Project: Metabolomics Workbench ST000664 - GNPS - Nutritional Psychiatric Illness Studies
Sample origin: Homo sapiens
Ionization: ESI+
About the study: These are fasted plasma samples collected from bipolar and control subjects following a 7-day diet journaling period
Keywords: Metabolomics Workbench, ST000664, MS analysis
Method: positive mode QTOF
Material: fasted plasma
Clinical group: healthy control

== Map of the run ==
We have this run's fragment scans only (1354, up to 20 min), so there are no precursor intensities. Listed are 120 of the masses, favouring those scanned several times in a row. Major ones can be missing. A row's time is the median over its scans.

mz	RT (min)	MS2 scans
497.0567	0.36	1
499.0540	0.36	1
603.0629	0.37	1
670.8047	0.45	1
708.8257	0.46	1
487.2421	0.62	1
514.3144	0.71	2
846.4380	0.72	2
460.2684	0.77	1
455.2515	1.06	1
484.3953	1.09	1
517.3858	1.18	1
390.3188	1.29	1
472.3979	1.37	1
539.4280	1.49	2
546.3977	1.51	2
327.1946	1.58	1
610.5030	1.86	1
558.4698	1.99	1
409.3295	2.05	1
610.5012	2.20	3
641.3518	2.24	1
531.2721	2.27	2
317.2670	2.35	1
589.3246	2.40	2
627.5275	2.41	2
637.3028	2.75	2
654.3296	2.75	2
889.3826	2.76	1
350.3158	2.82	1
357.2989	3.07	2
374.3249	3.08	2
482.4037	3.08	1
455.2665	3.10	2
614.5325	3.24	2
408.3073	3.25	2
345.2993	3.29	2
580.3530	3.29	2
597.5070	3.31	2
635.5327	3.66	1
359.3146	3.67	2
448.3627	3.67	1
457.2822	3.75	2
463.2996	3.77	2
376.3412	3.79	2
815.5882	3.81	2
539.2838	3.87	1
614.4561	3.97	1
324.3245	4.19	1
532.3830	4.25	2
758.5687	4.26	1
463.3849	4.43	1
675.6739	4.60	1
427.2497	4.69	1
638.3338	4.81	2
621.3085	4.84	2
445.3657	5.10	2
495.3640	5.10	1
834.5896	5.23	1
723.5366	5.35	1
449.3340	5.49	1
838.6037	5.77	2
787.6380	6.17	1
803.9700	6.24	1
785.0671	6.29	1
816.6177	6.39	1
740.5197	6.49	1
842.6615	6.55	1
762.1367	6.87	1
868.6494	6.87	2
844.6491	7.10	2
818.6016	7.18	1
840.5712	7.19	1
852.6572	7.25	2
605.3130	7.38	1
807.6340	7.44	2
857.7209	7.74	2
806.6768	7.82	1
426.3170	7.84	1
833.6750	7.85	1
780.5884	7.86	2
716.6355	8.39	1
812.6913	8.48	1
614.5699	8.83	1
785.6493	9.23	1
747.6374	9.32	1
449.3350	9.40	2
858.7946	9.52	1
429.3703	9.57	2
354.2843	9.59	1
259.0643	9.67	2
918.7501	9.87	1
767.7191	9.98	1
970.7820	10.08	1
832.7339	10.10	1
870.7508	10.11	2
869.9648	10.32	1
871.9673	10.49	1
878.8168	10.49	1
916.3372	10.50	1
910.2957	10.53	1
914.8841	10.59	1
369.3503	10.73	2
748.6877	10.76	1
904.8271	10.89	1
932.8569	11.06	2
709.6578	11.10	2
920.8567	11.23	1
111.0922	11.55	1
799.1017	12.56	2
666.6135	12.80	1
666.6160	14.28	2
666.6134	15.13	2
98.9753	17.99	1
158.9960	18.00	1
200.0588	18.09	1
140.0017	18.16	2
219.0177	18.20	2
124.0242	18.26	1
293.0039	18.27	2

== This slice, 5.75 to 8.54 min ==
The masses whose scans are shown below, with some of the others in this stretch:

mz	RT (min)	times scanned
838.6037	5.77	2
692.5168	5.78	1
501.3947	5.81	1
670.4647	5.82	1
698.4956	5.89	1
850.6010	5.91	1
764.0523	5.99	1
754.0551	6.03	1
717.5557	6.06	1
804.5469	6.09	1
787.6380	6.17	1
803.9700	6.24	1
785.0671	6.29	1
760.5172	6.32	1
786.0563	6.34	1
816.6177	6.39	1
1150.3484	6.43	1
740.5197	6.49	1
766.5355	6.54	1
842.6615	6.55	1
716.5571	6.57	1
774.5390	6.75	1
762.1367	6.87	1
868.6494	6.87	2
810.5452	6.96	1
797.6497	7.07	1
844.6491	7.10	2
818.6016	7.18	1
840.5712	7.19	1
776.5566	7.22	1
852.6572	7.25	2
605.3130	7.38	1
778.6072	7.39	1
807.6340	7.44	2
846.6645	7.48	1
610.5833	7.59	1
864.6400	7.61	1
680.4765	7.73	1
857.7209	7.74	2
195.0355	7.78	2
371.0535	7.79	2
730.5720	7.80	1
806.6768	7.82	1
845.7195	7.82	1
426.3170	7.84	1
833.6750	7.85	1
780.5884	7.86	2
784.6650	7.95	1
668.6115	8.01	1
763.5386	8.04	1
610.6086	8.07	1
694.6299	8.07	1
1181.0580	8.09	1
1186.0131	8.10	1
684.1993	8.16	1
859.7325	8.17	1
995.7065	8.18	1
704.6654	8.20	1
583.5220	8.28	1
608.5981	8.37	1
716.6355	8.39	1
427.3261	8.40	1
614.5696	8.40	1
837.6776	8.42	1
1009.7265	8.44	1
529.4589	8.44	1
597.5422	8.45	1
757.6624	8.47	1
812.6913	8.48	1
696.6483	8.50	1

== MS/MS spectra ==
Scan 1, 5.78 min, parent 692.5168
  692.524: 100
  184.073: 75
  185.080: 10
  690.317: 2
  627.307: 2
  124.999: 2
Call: phosphatidylcholine; PC 29:0; C37H74NO8P; [M+H]+. Sum composition; the individual chains are not resolved.

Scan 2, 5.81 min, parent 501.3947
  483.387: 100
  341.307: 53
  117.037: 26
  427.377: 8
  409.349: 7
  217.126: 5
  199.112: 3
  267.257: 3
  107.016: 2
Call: Formula C29H56O4S ([M+H]+), rings plus double bonds: 2. No structure assigned.

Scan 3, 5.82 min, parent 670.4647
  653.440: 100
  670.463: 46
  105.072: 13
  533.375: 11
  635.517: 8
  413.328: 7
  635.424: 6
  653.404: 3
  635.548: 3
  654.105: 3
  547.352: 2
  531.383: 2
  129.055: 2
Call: Precursor loses NH3 to 653.440. Likely formula C40H60O7 ([M+NH4]+, ion C40H64NO7+). A better scan would help confirm this. Estimated probability 0.74.

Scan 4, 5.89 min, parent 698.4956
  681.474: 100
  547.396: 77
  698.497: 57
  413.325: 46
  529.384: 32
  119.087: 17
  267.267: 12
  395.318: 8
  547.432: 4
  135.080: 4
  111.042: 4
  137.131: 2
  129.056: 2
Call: Precursor loses NH3 to 681.474. Tentative composition C42H68NO7+. Estimated probability 0.64.
Structure candidates for C42H64O7 [M+NH4]+, most likely first: CCCCCCCCCCCCCCCCCC(=O)OCC(O)C1OC(c2ccc(C)c(C)c2)OC2COC(c3ccc(C)c(C)c3)OC21 (0.23); other (0.77)

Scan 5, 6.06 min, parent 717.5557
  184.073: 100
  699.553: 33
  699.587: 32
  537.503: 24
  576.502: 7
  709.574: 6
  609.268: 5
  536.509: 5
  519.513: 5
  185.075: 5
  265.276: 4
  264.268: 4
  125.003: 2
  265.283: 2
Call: Tentative composition C39H78N2O7P+. Estimated probability 0.72.

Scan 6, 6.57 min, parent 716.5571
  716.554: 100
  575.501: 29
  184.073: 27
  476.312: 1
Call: Likely formula C40H78NO7P ([M+H]+, ion C40H79NO7P+). Estimated probability 0.99.

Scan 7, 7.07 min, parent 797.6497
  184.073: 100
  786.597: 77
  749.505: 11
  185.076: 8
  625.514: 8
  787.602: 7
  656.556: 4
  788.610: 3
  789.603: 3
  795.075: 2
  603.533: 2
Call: Ion formula C46H90N2O6P+; adduct and structure open. Estimated probability 0.97. Class: Sphingolipids.

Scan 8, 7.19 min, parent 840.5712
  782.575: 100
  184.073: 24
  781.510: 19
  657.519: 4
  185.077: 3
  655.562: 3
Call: Tentative composition C44H84NNaO10P+. Another ion of the same compound would help confirm this.

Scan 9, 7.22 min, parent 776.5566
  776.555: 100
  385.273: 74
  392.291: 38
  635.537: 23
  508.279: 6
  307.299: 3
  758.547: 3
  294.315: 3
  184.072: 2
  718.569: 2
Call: Precursor loses C2H8NO4P to 635.537. Tentatively the lipid PE O-40:7 (C45H78NO7P, [M+H]+). Estimated probability 0.51.

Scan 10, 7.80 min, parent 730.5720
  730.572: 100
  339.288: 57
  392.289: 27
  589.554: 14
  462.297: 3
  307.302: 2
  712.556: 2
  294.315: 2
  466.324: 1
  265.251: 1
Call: Ion formula C41H81NO7P+; adduct and structure open. Estimated probability 1.00.

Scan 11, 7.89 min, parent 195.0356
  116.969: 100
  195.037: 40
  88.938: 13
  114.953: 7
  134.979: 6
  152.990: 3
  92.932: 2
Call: Likely inorganic or metal-containing ion. Estimated probability 0.80.

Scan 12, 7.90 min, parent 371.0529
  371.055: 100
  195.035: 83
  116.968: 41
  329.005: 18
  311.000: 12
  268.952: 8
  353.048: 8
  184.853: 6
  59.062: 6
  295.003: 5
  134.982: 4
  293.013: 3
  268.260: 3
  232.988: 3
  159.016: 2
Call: Likely metal adduct ion. Estimated probability 0.78.

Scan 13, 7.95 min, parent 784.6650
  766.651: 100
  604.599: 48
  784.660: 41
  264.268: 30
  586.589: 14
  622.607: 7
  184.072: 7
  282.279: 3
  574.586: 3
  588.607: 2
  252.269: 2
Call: The fragments point to hexosylceramide: HexCer 18:1;O2/22:0, C46H89NO8, [M+H]+.

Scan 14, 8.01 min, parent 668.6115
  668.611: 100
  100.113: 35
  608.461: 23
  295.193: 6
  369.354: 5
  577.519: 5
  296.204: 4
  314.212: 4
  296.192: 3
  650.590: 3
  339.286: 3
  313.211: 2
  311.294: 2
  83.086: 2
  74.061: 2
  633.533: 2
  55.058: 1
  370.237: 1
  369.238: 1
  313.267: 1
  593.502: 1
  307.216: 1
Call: By mass alone: 100.113 C6H14N+, 83.086 C6H11+.

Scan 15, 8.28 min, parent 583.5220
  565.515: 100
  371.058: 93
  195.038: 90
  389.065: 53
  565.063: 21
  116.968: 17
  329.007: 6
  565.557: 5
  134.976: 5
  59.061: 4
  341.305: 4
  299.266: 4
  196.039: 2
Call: Precursor loses H2O to 565.515. Tentative composition C36H71O5+.

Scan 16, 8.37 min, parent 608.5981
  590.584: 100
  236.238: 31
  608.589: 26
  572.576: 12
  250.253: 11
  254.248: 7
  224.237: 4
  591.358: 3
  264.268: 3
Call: Tentatively the lipid Cer 39:1;O2 (C39H77NO3, [M+H]+). Estimated probability 0.62.

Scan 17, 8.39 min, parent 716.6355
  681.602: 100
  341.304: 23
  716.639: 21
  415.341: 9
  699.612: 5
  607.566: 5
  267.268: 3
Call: Ion formula C42H86NO7+; adduct and structure open. Estimated probability 0.99. Class: Glycerolipids.

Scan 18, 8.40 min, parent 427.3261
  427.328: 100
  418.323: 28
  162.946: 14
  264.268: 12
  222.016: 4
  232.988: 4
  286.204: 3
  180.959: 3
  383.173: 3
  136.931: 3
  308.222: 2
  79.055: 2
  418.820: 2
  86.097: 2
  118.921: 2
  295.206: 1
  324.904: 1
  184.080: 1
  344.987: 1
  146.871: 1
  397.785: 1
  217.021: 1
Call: By mass alone: 86.097 C5H12N+, 79.055 C6H7+.

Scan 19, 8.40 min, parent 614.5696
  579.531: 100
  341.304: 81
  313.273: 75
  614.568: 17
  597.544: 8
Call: Lipid: DG 16:0_18:0 (C37H72O5, [M+NH4]+).

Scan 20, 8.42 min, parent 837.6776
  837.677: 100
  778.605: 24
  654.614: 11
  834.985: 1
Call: Lipid SM 42:1;O2 (C47H95N2O6P, [M+Na]+); chains and positions are not fixed. Estimated probability 0.94.

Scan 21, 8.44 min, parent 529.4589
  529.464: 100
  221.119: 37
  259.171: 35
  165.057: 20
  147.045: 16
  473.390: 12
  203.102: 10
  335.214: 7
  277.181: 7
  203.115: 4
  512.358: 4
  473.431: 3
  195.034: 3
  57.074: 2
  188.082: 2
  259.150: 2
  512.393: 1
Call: [M+H]+ of C35H60O3; a weak lead is CCCCCCCCCCCCCCCCCCOC(=O)C=Cc1cc(C(C)(C)C)c(O)c(C(C)(C)C)c1 or something close to it. A better scan would help confirm this. Estimated probability 0.64.

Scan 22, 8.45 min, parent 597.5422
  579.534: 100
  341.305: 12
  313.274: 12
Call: Appears at about the same time as scan 19, and the two masses fit one molecule, C37H72O5, as [M+NH4]+ there and [M+H]+ here. The ion is then C37H73O5+.

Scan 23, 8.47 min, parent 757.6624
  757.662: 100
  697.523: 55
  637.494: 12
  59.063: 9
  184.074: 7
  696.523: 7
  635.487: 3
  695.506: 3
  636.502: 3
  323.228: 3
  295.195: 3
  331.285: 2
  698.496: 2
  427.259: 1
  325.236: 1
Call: Tentative composition C44H89N2O7+. Another ion of the same compound would help confirm this.

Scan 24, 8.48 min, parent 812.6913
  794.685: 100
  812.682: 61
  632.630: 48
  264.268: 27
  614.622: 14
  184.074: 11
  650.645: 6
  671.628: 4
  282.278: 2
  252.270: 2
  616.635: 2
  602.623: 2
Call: [M+H]+ of C48H93NO8. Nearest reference: HexCer 18:1;O2/24:0; the fit is partial.

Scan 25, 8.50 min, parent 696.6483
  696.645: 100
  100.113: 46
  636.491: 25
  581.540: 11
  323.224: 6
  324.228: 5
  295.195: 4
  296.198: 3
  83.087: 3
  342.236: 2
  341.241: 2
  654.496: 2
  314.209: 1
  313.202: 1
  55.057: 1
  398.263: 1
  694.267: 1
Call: Tentative composition C43H86NO5+. Estimated probability 0.64.
Structure candidates for C43H85NO5 [M+H]+, most likely first: CC(C)CCC(COC(=O)CCCCCCCC(CCCCCCCC(=O)OCC(CCC(C)C)C(C)C)OCCCCN(C)C)C(C)C (0.12); CCCCCCCCCCCCCCCCCC(=O)OCC(COCCN(CC)CC)OC(=O)CCCCCCCCCCCCCCC (in silico) (0.04); other (0.84)

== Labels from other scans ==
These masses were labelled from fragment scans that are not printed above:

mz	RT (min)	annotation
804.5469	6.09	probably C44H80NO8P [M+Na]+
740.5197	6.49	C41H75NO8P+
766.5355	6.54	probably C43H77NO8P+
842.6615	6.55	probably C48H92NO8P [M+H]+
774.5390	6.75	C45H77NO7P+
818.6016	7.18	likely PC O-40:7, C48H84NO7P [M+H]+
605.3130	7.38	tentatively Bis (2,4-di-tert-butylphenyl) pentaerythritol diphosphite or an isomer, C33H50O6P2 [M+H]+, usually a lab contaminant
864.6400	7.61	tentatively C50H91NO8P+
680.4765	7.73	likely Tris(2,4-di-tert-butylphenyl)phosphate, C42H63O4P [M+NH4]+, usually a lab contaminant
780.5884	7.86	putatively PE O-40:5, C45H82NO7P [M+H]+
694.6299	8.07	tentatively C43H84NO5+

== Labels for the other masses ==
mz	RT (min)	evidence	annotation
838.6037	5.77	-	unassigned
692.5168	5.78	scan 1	PC 29:0, C37H74NO8P [M+H]+
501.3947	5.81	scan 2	probably C29H56O4S [M+H]+
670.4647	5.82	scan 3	probably C40H60O7 [M+NH4]+
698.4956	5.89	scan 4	tentatively C42H68NO7+
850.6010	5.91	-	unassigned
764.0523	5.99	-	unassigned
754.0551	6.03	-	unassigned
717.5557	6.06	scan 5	tentatively C39H78N2O7P+
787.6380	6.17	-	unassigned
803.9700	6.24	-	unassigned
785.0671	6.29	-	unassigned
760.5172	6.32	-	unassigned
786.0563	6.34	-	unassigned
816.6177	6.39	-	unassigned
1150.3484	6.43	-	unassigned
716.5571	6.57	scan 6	probably C40H78NO7P [M+H]+
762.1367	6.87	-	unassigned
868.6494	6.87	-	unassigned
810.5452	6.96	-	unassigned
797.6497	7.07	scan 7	C46H90N2O6P+
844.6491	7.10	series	likely a PEG-type polymer or detergent, in a series with steps of C2H4O
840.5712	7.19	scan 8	tentatively C44H84NNaO10P+
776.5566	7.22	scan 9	tentatively PE O-40:7, C45H78NO7P [M+H]+
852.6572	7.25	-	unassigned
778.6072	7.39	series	likely a PEG-type polymer or detergent, in a series with steps of C2H4O
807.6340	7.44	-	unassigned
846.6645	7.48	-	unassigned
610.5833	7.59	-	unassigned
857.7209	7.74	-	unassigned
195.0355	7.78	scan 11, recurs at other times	probably an inorganic or metal-containing ion (perhaps background, or a peak's tail)
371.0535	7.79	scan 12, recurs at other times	probably a metal adduct ion (perhaps background, or a peak's tail)
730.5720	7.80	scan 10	C41H81NO7P+
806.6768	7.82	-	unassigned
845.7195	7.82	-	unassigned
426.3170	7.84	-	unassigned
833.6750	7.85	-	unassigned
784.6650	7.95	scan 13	HexCer 18:1;O2/22:0, C46H89NO8 [M+H]+
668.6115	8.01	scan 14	unassigned
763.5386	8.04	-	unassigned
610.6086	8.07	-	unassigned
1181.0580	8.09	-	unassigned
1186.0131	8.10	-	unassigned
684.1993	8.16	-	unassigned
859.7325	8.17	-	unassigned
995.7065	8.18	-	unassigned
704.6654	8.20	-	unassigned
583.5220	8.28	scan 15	tentatively C36H71O5+
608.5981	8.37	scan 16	tentatively Cer 39:1;O2, C39H77NO3 [M+H]+
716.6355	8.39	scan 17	C42H86NO7+
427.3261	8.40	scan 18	unassigned
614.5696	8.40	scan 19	DG 16:0_18:0, C37H72O5 [M+NH4]+
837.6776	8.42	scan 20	SM 42:1;O2, C47H95N2O6P [M+Na]+
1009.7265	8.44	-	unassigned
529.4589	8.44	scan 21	tentatively CCCCCCCCCCCCCCCCCCOC(=O)C=Cc1cc(C(C)(C)C)c(O)c(C(C)(C)C)c1 or an isomer, C35H60O3 [M+H]+, usually a lab contaminant
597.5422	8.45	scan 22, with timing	probably [M+H]+ of the molecule that gives 614.5696 (DG 16:0_18:0)
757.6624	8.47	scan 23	tentatively C44H89N2O7+
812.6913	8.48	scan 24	tentatively HexCer 18:1;O2/24:0 or an isomer, C48H93NO8 [M+H]+
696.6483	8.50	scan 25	tentatively C43H86NO5+

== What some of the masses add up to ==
- At 8.40 min, 2 masses probably come from one molecule, DG 16:0_18:0 (C37H72O5): 614.5696 [M+NH4]+ and 597.5422 [M+H]+.